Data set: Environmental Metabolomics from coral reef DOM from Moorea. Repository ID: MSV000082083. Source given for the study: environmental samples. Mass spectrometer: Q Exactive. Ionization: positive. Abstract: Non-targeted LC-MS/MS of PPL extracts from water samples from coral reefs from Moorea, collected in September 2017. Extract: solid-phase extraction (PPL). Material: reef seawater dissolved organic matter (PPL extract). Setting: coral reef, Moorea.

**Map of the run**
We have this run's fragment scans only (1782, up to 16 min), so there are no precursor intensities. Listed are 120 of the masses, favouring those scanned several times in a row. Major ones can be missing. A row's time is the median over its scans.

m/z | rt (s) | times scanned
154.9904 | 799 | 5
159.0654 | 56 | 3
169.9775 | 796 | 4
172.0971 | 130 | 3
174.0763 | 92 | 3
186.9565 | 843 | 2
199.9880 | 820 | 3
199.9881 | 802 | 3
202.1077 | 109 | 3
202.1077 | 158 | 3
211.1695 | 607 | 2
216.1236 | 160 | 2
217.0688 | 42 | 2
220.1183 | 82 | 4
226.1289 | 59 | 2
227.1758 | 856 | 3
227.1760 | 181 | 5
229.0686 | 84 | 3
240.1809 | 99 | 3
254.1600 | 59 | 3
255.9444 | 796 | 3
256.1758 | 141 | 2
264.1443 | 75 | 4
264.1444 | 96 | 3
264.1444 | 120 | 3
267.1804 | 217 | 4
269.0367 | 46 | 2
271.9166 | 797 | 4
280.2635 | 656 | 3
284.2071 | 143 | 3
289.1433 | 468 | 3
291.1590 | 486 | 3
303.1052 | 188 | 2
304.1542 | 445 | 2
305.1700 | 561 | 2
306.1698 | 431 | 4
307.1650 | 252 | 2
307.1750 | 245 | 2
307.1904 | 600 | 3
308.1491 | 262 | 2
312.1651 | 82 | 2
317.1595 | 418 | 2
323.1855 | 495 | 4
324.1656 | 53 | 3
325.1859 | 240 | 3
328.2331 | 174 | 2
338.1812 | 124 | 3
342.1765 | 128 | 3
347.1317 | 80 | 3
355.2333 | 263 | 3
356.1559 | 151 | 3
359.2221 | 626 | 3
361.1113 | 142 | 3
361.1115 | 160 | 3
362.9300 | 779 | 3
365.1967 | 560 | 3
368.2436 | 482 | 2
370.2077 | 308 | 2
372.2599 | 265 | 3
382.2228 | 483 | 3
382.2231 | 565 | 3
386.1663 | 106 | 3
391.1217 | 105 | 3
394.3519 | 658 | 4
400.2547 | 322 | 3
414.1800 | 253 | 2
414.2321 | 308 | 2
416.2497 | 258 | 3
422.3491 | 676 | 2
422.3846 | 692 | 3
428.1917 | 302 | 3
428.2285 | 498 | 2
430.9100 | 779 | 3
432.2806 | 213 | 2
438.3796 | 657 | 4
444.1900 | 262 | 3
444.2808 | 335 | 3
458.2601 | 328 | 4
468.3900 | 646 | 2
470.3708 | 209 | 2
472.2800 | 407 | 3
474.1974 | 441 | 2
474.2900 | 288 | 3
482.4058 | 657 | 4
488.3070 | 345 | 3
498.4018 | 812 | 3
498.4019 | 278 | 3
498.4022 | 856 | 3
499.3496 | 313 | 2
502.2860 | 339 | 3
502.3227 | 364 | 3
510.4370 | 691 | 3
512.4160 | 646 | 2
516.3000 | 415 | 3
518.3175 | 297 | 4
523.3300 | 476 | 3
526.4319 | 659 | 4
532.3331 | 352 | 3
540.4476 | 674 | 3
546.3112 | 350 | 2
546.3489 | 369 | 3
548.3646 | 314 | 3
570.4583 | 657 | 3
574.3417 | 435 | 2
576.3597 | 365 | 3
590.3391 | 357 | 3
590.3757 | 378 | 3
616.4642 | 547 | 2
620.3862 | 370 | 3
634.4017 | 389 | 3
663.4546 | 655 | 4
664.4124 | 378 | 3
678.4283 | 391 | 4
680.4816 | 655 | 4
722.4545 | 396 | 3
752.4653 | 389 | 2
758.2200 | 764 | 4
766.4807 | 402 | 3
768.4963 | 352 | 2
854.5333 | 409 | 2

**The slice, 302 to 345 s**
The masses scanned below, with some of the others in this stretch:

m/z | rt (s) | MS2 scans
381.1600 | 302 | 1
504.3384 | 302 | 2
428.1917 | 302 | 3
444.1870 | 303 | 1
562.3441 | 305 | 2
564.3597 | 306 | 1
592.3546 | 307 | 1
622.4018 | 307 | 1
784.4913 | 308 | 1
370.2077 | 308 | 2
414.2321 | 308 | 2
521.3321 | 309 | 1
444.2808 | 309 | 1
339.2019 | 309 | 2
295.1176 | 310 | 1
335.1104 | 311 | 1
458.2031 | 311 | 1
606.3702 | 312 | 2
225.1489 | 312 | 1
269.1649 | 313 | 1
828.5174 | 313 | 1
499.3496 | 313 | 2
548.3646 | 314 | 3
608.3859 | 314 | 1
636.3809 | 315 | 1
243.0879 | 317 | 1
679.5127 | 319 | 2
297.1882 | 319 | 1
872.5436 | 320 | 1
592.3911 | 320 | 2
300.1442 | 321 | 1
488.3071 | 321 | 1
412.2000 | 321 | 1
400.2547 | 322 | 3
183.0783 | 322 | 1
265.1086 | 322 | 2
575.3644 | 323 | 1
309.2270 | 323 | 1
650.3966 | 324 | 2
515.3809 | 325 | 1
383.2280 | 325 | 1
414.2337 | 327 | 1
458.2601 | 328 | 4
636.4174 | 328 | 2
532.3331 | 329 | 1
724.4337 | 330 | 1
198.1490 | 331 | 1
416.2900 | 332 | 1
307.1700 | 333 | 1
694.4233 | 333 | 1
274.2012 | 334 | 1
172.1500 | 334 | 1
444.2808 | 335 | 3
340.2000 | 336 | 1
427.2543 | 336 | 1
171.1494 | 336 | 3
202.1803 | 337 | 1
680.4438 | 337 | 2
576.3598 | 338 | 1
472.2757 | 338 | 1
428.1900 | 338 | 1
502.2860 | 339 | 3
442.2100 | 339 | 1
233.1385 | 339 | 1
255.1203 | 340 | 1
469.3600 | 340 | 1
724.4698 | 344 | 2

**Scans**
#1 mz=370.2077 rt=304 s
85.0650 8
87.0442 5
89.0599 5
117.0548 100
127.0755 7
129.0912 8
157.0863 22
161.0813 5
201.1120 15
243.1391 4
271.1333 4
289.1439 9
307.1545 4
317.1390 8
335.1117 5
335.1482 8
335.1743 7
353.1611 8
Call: Best ion formula, uncertain: C15H32NO9+.
Annotated peaks: 201.1120: C10H17O4+ | 161.0813: C7H13O4+ | 157.0863: C8H13O3+ | 129.0912: C7H13O2+ | 127.0755: C7H11O2+ | 117.0548: C5H9O3+ | 89.0599: C4H9O2+ | 87.0442: C4H7O2+ | 85.0650: C5H9O+

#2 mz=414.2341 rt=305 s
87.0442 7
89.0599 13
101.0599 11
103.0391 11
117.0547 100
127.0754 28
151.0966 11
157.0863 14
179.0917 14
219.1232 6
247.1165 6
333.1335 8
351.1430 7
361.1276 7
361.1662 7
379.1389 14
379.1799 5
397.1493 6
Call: Best ion formula, uncertain: C17H36NO10+.
Annotated peaks: 219.1232: C10H19O5+ | 179.0917: C7H15O5+ | 157.0863: C8H13O3+ | 151.0966: C6H15O4+ | 127.0754: C7H11O2+ | 117.0547: C5H9O3+ | 103.0391: C4H7O3+ | 101.0599: C5H9O2+ | 89.0599: C4H9O2+ | 87.0442: C4H7O2+

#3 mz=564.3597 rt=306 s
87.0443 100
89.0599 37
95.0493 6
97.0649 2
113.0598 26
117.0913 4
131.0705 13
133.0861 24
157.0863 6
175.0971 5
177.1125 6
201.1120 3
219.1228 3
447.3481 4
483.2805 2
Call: Likely dodecaethylene glycol, OCCOCCOCCOCCOCCOCCOCCOCCOCCOCCOCCOCCO (C24H50O13, [M+NH4]+). Class: Organooxygen compounds.
Annotated peaks: 177.1125: C8H17O4+ (piece *CCOCCOCCOCCO) | 175.0971: C8H15O4+ | 157.0863: C8H13O3+ | 133.0861: C6H13O3+ (piece *CCOCCOCCO) | 131.0705: C6H11O3+ | 113.0598: C6H9O2+ | 95.0493: C6H7O+ | 89.0599: C4H9O2+ (piece *CCOCCO) | 87.0443: C4H7O2+
Structure candidates for C24H50O13 [M+NH4]+, most likely first: dodecaethylene glycol, OCCOCCOCCOCCOCCOCCOCCOCCOCCOCCOCCOCCO, p=0.86 | none of these, p=0.14

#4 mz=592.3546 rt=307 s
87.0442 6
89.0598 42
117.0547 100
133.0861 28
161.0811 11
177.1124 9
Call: Likely COC(=O)COCCOCCOCCOCCOCCOCCOCCOCCOCCOCCOCCO (C25H50O14, [M+NH4]+). Class: Carboxylic acids and derivatives.
Annotated peaks: 177.1124: C8H17O4+ (piece *CCOCCOCCOCCO) | 161.0811: C7H13O4+ | 133.0861: C6H13O3+ (piece *CCOCCOCCO) | 117.0547: C5H9O3+ | 89.0598: C4H9O2+ (piece *CCOCCO) | 87.0442: C4H7O2+
Structure candidates for C25H50O14 [M+NH4]+, most likely first: COC(=O)COCCOCCOCCOCCOCCOCCOCCOCCOCCOCCOCCO, p=0.74 | none of these, p=0.26

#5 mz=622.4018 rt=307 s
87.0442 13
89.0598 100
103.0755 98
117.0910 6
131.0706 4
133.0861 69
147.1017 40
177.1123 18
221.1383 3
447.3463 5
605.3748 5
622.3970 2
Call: [M+NH4]+ of C27H56O14; best candidate, uncertain: COCCOCCOCCOCCOCCOCCOCCOCCOCCOCCOCCOCCOCCO.
Annotated peaks: 622.3970: precursor | 605.3748: C27H57O14+ (loss of NH3) | 177.1123: C8H17O4+ | 147.1017: C7H15O3+ | 133.0861: C6H13O3+ | 131.0706: C6H11O3+ | 117.0910: C6H13O2+ | 103.0755: C5H11O2+ | 89.0598: C4H9O2+ | 87.0442: C4H7O2+
Structure candidates for C27H56O14 [M+NH4]+, most likely first: COCCOCCOCCOCCOCCOCCOCCOCCOCCOCCOCCOCCOCCO, p=0.65 | none of these, p=0.35

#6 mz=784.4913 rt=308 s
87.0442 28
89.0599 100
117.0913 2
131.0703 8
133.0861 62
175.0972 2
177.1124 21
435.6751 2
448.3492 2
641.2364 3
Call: Likely HO-PEG17-OH, OCCOCCOCCOCCOCCOCCOCCOCCOCCOCCOCCOCCOCCOCCOCCOCCOCCO (C34H70O18, [M+NH4]+). Class: Organooxygen compounds.
Annotated peaks: 177.1124: C8H17O4+ (piece *CCOCCOCCOCCO) | 133.0861: C6H13O3+ (piece *CCOCCOCCO) | 131.0703: C6H11O3+ | 89.0599: C4H9O2+ (piece *CCOCCO) | 87.0442: C4H7O2+
Structure candidates for C34H70O18 [M+NH4]+, most likely first: HO-PEG17-OH, OCCOCCOCCOCCOCCOCCOCCOCCOCCOCCOCCOCCOCCOCCOCCOCCOCCO, p=0.87 | none of these, p=0.13

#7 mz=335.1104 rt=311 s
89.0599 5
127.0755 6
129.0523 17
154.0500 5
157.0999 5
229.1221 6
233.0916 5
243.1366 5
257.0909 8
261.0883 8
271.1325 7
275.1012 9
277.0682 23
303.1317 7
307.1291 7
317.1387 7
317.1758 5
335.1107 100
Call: Best ion formula, uncertain: C15H20NaO7+.

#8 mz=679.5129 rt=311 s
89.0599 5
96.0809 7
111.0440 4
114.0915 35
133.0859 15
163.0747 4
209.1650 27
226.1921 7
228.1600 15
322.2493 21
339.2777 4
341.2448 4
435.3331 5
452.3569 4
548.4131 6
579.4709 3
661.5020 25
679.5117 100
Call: Best ion formula, uncertain: C36H67N6O6+.
Annotated peaks: 679.5117: precursor | 661.5020: C36H65N6O5+ (loss of H2O) | 435.3331: C24H43N4O3+ | 322.2493: C18H32N3O2+ | 228.1600: C12H22NO3+ | 226.1921: C12H24N3O+ | 209.1650: C12H21N2O+ | 163.0747: C10H11O2+ | 114.0915: C6H12NO+ | 111.0440: C6H7O2+ | 96.0809: C6H10N+

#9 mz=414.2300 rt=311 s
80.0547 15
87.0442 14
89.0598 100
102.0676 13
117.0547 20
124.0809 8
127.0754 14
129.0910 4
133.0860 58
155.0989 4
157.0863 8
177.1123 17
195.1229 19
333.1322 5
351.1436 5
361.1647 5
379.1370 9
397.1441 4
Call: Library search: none. Candidate ion formulas, none certain: C21H36NO5S+ 0.08. Small ions: 157.0863 C8H13O3+, 133.0860 C6H13O3+, 127.0754 C7H11O2+, 117.0547 C5H9O3+, 89.0598 C4H9O2+, 87.0442 C4H7O2+. Possible markers: 133.0860 (polyethylene glycol unit), 89.0598 (polyethylene glycol unit).

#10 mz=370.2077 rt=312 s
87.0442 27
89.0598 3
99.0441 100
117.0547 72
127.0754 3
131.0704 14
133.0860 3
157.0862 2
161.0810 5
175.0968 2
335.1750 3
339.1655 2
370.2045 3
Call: [M+NH4]+ of C15H28O9; a weak lead is COC(=O)CCOCCOCCOCCOCCOCCC(=O)O or something close to it. Class: Carboxylic acids and derivatives.
Annotated peaks: 370.2045: precursor | 161.0810: C7H13O4+ | 131.0704: C6H11O3+ | 117.0547: C5H9O3+ | 99.0441: C5H7O2+ | 87.0442: C4H7O2+
Structure candidates for C15H28O9 [M+NH4]+, most likely first: COC(=O)CCOCCOCCOCCOCCOCCC(=O)O, p=0.36 | COC(=O)CCOCCOCCOCCOCCOCC(=O)OC, p=0.16 | none of these, p=0.48

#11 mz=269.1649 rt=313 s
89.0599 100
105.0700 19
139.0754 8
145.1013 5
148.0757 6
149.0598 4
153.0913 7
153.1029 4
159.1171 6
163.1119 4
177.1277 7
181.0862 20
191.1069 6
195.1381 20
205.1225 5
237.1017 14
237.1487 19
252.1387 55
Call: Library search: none. No formula scored well. Neutral losses: NH3 to 252.1387. Small ions: 159.1171 C12H15+, 105.0700 C8H9+.

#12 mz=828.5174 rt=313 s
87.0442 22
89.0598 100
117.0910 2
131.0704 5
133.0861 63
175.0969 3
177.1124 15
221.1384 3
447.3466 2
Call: Likely OCCOCCOCCOCCOCCOCCOCCOCCOCCOCCOCCOCCOCCOCCOCCOCCOCCOCCO (C36H74O19, [M+NH4]+). Class: Organooxygen compounds.
Annotated peaks: 177.1124: C8H17O4+ (piece *CCOCCOCCOCCO) | 133.0861: C6H13O3+ (piece *CCOCCOCCO) | 131.0704: C6H11O3+ | 89.0598: C4H9O2+ (piece *CCOCCO) | 87.0442: C4H7O2+
Structure candidates for C36H74O19 [M+NH4]+, most likely first: OCCOCCOCCOCCOCCOCCOCCOCCOCCOCCOCCOCCOCCOCCOCCOCCOCCOCCO, p=0.70 | none of these, p=0.30

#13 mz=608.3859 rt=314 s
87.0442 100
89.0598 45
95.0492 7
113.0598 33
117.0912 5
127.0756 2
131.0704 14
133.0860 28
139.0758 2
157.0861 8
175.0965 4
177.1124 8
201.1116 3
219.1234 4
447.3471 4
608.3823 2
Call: Likely HO-PEG13-OH, OCCOCCOCCOCCOCCOCCOCCOCCOCCOCCOCCOCCOCCO (C26H54O14, [M+NH4]+).
Annotated peaks: 608.3823: precursor | 177.1124: C8H17O4+ (piece *CCOCCOCCOCCO) | 175.0965: C8H15O4+ | 157.0861: C8H13O3+ | 133.0860: C6H13O3+ (piece *CCOCCOCCO) | 131.0704: C6H11O3+ | 117.0912: C6H13O2+ | 113.0598: C6H9O2+ | 95.0492: C6H7O+ | 89.0598: C4H9O2+ (piece *CCOCCO) | 87.0442: C4H7O2+
Structure candidates for C26H54O14 [M+NH4]+, most likely first: HO-PEG13-OH, OCCOCCOCCOCCOCCOCCOCCOCCOCCOCCOCCOCCOCCO, p=0.79 | none of these, p=0.21

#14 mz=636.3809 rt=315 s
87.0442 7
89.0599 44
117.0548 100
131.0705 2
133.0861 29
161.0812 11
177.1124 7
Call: Likely COC(=O)COCCOCCOCCOCCOCCOCCOCCOCCOCCOCCOCCOCCO (C27H54O15, [M+NH4]+). Class: Carboxylic acids and derivatives.
Annotated peaks: 177.1124: C8H17O4+ (piece *CCOCCOCCOCCO) | 161.0812: C7H13O4+ | 133.0861: C6H13O3+ (piece *CCOCCOCCO) | 117.0548: C5H9O3+ | 89.0599: C4H9O2+ (piece *CCOCCO) | 87.0442: C4H7O2+
Structure candidates for C27H54O15 [M+NH4]+, most likely first: COC(=O)COCCOCCOCCOCCOCCOCCOCCOCCOCCOCCOCCOCCO, p=0.74 | O=C(O)CCOCCOCCOCCOCCOCCOCCOCCOCCOCCOCCOCCOCCO, p=0.06 | none of these, p=0.20

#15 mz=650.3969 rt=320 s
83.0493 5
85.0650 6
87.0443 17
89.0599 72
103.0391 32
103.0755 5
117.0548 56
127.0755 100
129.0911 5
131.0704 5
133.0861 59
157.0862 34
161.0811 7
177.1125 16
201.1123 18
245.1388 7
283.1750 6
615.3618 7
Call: Ion C28H60NO15+, likely [M+NH4]+ of C28H56O15; structure open.
Annotated peaks: 283.1750: C12H27O7+ | 245.1388: C12H21O5+ | 201.1123: C10H17O4+ | 177.1125: C8H17O4+ | 161.0811: C7H13O4+ | 157.0862: C8H13O3+ | 133.0861: C6H13O3+ | 131.0704: C6H11O3+ | 129.0911: C7H13O2+ | 127.0755: C7H11O2+ | 117.0548: C5H9O3+ | 103.0755: C5H11O2+ | 103.0391: C4H7O3+ | 89.0599: C4H9O2+ | 87.0443: C4H7O2+ | 85.0650: C5H9O+ | 83.0493: C5H7O+

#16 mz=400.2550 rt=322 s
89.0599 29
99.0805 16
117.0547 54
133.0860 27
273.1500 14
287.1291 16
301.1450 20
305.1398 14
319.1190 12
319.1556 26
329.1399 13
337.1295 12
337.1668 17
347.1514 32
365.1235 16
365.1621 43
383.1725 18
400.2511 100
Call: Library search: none. No formula scored well. Small ions: 133.0860 C6H13O3+, 117.0547 C5H9O3+, 99.0805 C6H11O+, 89.0599 C4H9O2+. Possible markers: 133.0860 (polyethylene glycol unit), 89.0599 (polyethylene glycol unit).

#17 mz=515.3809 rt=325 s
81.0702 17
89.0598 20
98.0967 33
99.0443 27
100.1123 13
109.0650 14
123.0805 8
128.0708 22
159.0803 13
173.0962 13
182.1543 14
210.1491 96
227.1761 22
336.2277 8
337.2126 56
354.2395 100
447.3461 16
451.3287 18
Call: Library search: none. Candidate ion formulas, none certain: C26H51N4O6+ 0.28. Small ions: 128.0708 C6H10NO2+, 123.0805 C8H11O+, 109.0650 C7H9O+, 100.1123 C6H14N+, 99.0443 C5H7O2+, 98.0967 C6H12N+, 89.0598 C4H9O2+, 81.0702 C6H9+. Possible markers: 89.0598 (polyethylene glycol unit).

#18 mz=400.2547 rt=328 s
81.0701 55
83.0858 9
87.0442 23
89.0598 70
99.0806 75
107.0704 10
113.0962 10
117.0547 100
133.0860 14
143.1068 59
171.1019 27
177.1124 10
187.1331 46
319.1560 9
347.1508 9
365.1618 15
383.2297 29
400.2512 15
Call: Ion C17H38NO9+, likely [M+NH4]+ of C17H34O9; structure open.
Annotated peaks: 400.2512: precursor | 187.1331: C10H19O3+ | 177.1124: C8H17O4+ | 171.1019: C9H15O3+ | 143.1068: C8H15O2+ | 133.0860: C6H13O3+ | 117.0547: C5H9O3+ | 113.0962: C7H13O+ | 107.0704: C4H11O3+ | 99.0806: C6H11O+ | 89.0598: C4H9O2+ | 87.0442: C4H7O2+ | 83.0858: C6H11+ | 81.0701: C6H9+

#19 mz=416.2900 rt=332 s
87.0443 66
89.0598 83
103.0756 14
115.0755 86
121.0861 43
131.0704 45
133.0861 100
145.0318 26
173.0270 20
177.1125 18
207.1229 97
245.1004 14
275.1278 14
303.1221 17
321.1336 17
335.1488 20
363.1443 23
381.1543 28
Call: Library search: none. No formula scored well. Small ions: 133.0861 C6H13O3+, 131.0704 C6H11O3+, 121.0861 C5H13O3+, 115.0755 C6H11O2+, 103.0756 C5H11O2+, 89.0598 C4H9O2+, 87.0443 C4H7O2+. Possible markers: 133.0861 (polyethylene glycol unit), 89.0598 (polyethylene glycol unit).

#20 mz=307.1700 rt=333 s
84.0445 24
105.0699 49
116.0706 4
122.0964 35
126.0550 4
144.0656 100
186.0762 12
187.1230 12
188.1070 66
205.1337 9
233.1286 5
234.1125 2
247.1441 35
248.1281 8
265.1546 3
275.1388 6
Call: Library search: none. No formula scored well. Small ions: 144.0656 C6H10NO3+, 122.0964 C8H12N+, 105.0699 C8H9+, 84.0445 C4H6NO+. Possible markers: 84.0445 (glutamate or glutamine fragment).

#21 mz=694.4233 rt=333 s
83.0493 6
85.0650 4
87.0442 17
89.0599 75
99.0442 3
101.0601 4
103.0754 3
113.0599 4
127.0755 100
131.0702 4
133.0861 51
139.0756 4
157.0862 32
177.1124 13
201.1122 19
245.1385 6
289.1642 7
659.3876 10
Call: Best ion formula, uncertain: C30H64NO16+.
Annotated peaks: 659.3876: C30H59O15+ (loss of H2O + NH3) | 289.1642: C14H25O6+ | 245.1385: C12H21O5+ | 201.1122: C10H17O4+ | 177.1124: C8H17O4+ | 157.0862: C8H13O3+ | 133.0861: C6H13O3+ | 127.0755: C7H11O2+ | 113.0599: C6H9O2+ | 89.0599: C4H9O2+ | 87.0442: C4H7O2+ | 85.0650: C5H9O+ | 83.0493: C5H7O+

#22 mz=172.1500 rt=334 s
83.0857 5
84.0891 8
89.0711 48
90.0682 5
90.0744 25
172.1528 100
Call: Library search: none. No formula scored well.

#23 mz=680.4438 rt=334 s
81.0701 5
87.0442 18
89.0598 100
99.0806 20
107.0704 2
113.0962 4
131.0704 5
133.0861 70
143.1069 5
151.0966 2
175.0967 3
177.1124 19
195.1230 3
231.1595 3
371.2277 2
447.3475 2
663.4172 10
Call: [M+NH4]+ of C30H62O15; a weak lead is OCCOCCOCCOCCOCCOCCOCCCCOCCOCCOCCOCCOCCOCCOCCO or something close to it.
Annotated peaks: 663.4172: C30H63O15+ (loss of NH3) | 177.1124: C8H17O4+ | 143.1069: C8H15O2+ | 133.0861: C6H13O3+ | 131.0704: C6H11O3+ | 99.0806: C6H11O+ | 89.0598: C4H9O2+ | 87.0442: C4H7O2+ | 81.0701: C6H9+

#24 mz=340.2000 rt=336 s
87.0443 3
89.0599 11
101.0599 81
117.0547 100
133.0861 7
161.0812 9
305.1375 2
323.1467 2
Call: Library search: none. No formula scored well. Small ions: 161.0812 C7H13O4+, 133.0861 C6H13O3+, 117.0547 C5H9O3+, 101.0599 C5H9O2+, 89.0599 C4H9O2+.

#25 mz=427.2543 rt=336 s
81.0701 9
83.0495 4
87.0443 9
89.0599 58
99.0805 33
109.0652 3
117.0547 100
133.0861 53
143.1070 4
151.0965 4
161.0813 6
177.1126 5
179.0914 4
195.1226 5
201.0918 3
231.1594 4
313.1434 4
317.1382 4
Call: Ion C19H39O10+, likely [M+H]+ of C19H38O10; structure open.
Annotated peaks: 195.1226: C8H19O5+ | 177.1126: C8H17O4+ | 161.0813: C7H13O4+ | 151.0965: C6H15O4+ | 133.0861: C6H13O3+ | 117.0547: C5H9O3+ | 99.0805: C6H11O+ | 89.0599: C4H9O2+ | 87.0443: C4H7O2+ | 81.0701: C6H9+

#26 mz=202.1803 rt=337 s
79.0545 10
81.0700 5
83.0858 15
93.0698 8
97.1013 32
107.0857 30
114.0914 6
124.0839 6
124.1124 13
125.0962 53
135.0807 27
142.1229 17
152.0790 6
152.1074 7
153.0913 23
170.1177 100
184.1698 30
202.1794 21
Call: The ion is C11H24NO2+.
Annotated peaks: 202.1794: precursor | 184.1698: C11H22NO+ (loss of H2O) | 142.1229: C8H16NO+ (loss of C3H8O) | 125.0962: C8H13O+ | 124.1124: C8H14N+ | 114.0914: C6H12NO+ (loss of C5H12O) | 107.0857: C8H11+ | 97.1013: C7H13+ | 93.0698: C7H9+ | 83.0858: C6H11+ | 81.0700: C6H9+ | 79.0545: C6H7+

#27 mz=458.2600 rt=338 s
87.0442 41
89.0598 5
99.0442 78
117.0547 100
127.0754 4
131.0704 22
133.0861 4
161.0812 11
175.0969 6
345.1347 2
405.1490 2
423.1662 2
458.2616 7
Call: Ion C19H40NO11+, likely [M+NH4]+ of C19H36O11; structure open. Class: Carboxylic acids and derivatives.
Annotated peaks: 458.2616: precursor | 175.0969: C8H15O4+ | 161.0812: C7H13O4+ | 133.0861: C6H13O3+ | 131.0704: C6H11O3+ | 117.0547: C5H9O3+ | 99.0442: C5H7O2+ | 89.0598: C4H9O2+ | 87.0442: C4H7O2+
Structure candidates for C19H36O11 [M+NH4]+, most likely first: COC(=O)CCOCCOCCOCCOCCOCCOCCOCCC(=O)O, p=0.22 | COC(=O)CCOCCOCCOCCOCCOCCOCCOCC(=O)OC, p=0.14 | none of these, p=0.64

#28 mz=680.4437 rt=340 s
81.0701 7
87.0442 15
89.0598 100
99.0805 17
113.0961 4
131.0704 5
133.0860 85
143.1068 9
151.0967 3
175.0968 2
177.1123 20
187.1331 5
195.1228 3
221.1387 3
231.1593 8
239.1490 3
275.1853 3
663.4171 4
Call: [M+NH4]+ of C30H62O15; a weak lead is OCCOCCOCCOCCOCCOCCOCCCCOCCOCCOCCOCCOCCOCCOCCO or something close to it. Class: Organooxygen compounds.
Annotated peaks: 663.4171: C30H63O15+ (loss of NH3) | 231.1593: C12H23O4+ | 187.1331: C10H19O3+ | 177.1123: C8H17O4+ | 143.1068: C8H15O2+ | 133.0860: C6H13O3+ | 131.0704: C6H11O3+ | 113.0961: C7H13O+ | 99.0805: C6H11O+ | 89.0598: C4H9O2+ | 87.0442: C4H7O2+ | 81.0701: C6H9+

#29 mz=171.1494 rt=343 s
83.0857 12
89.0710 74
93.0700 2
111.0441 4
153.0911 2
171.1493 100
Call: Ion C9H19N2O+, likely [M+H]+ of C9H18N2O; structure open.
Annotated peaks: 171.1493: precursor | 89.0710: C3H9N2O+ (loss of C6H10) | 83.0857: C6H11+ (loss of C3H8N2O)
Structure candidates for C9H18N2O [M+H]+, most likely first: 3-Cyclohexyl-1,1-dimethylurea, CN(C)C(=O)NC1CCCCC1, p=0.14 | 1-Cyclohexyl-3-ethylurea, CCNC(=O)NC1CCCCC1, p=0.05 | none of these, p=0.81

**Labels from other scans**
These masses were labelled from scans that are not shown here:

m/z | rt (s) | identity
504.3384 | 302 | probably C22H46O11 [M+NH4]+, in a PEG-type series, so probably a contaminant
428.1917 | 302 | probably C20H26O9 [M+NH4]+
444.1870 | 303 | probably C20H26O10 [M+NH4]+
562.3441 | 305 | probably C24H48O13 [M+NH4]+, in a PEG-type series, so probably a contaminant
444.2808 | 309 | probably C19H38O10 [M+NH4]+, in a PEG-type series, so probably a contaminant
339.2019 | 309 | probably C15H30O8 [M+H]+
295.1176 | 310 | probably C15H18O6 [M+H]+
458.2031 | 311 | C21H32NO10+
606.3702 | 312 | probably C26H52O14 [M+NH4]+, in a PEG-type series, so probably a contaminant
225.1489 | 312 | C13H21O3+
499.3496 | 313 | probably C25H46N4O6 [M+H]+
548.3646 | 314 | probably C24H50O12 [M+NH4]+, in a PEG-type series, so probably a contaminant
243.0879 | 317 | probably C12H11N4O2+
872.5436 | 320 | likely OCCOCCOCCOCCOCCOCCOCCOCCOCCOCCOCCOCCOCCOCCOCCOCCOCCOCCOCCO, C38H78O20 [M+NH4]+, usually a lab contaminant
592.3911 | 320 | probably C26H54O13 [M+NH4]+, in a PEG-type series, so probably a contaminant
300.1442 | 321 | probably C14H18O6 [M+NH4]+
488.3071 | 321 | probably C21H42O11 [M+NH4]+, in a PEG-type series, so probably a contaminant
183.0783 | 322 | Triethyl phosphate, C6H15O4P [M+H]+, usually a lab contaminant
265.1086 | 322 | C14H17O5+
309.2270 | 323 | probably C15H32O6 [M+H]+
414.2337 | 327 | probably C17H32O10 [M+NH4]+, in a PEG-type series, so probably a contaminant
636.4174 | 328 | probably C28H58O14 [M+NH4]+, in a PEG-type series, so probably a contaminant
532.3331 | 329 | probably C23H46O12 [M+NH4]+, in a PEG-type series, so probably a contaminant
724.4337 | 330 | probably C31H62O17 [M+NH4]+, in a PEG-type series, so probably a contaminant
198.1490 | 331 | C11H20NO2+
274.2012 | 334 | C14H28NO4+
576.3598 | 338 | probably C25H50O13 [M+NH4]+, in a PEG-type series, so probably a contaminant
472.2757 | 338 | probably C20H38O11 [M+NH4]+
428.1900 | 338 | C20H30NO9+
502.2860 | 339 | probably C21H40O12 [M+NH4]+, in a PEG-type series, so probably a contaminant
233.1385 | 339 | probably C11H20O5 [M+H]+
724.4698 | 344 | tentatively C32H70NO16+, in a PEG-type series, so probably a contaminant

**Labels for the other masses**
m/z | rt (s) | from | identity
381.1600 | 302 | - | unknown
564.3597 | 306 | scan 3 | likely dodecaethylene glycol, C24H50O13 [M+NH4]+, usually a lab contaminant
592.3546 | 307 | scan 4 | likely COC(=O)COCCOCCOCCOCCOCCOCCOCCOCCOCCOCCOCCO, C25H50O14 [M+NH4]+, usually a lab contaminant
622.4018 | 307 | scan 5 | tentatively COCCOCCOCCOCCOCCOCCOCCOCCOCCOCCOCCOCCOCCO, C27H56O14 [M+NH4]+, usually a lab contaminant
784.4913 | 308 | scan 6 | likely HO-PEG17-OH, C34H70O18 [M+NH4]+, usually a lab contaminant
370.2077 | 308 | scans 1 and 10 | tentatively COC(=O)CCOCCOCCOCCOCCOCCC(=O)O or an isomer, C15H28O9 [M+NH4]+, usually a lab contaminant
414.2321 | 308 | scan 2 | tentatively C17H36NO10+
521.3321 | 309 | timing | probably [M+Na]+ of the molecule that gives 499.3496 (C25H46N4O6)
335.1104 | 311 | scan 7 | tentatively C15H20NaO7+
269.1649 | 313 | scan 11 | unknown
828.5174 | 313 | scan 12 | likely OCCOCCOCCOCCOCCOCCOCCOCCOCCOCCOCCOCCOCCOCCOCCOCCOCCOCCO, C36H74O19 [M+NH4]+, usually a lab contaminant
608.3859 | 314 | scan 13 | likely HO-PEG13-OH, C26H54O14 [M+NH4]+, usually a lab contaminant
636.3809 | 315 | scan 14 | likely COC(=O)COCCOCCOCCOCCOCCOCCOCCOCCOCCOCCOCCOCCO, C27H54O15 [M+NH4]+, usually a lab contaminant
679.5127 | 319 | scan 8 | tentatively C36H67N6O6+
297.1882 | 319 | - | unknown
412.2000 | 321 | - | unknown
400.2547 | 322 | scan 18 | probably C17H34O9 [M+NH4]+, in a PEG-type series, so probably a contaminant
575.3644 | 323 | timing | probably [M+H]+ of the molecule that gives 592.3911 (C26H54O13), in a PEG-type series, so probably a contaminant
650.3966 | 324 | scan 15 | probably C28H56O15 [M+NH4]+, in a PEG-type series, so probably a contaminant
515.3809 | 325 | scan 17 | unknown
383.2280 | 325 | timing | probably [M+H]+ of the molecule that gives 400.2547 (C17H34O9), in a PEG-type series, so probably a contaminant
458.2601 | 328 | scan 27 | probably C19H36O11 [M+NH4]+, in a PEG-type series, so probably a contaminant
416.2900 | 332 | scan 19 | unknown
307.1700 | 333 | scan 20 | unknown
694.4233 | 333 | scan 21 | tentatively C30H64NO16+, in a PEG-type series, so probably a contaminant
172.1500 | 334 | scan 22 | unknown
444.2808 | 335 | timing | probably [M+NH4]+ of the molecule that gives 427.2543 (C19H38O10)
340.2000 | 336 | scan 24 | unknown
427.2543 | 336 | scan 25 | probably C19H38O10 [M+H]+
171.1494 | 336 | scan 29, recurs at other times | probably C9H18N2O [M+H]+ (perhaps background, or a peak's tail)
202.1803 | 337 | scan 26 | C11H24NO2+
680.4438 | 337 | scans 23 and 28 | tentatively OCCOCCOCCOCCOCCOCCOCCCCOCCOCCOCCOCCOCCOCCOCCO or an isomer, C30H62O15 [M+NH4]+, usually a lab contaminant
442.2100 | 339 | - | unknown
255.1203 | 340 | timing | probably [M+Na]+ of the molecule that gives 233.1385 (C11H20O5)
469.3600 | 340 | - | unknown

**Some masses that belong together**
- At 313 s, 2 masses probably come from one molecule, C25H46N4O6: 499.3496 [M+H]+ and 521.3321 [M+Na]+.
- At 320 s, 2 masses probably come from one molecule, C26H54O13, in a PEG-type series, so probably a contaminant: 592.3911 [M+NH4]+ and 575.3644 [M+H]+.
- At 322 s, 2 masses probably come from one molecule, C17H34O9, in a PEG-type series, so probably a contaminant: 400.2547 [M+NH4]+ and 383.2280 [M+H]+.
- At 336 s, 2 masses probably come from one molecule, C19H38O10: 427.2543 [M+H]+ and 444.2808 [M+NH4]+.
- At 339 s, 2 masses probably come from one molecule, C11H20O5: 233.1385 [M+H]+ and 255.1203 [M+Na]+.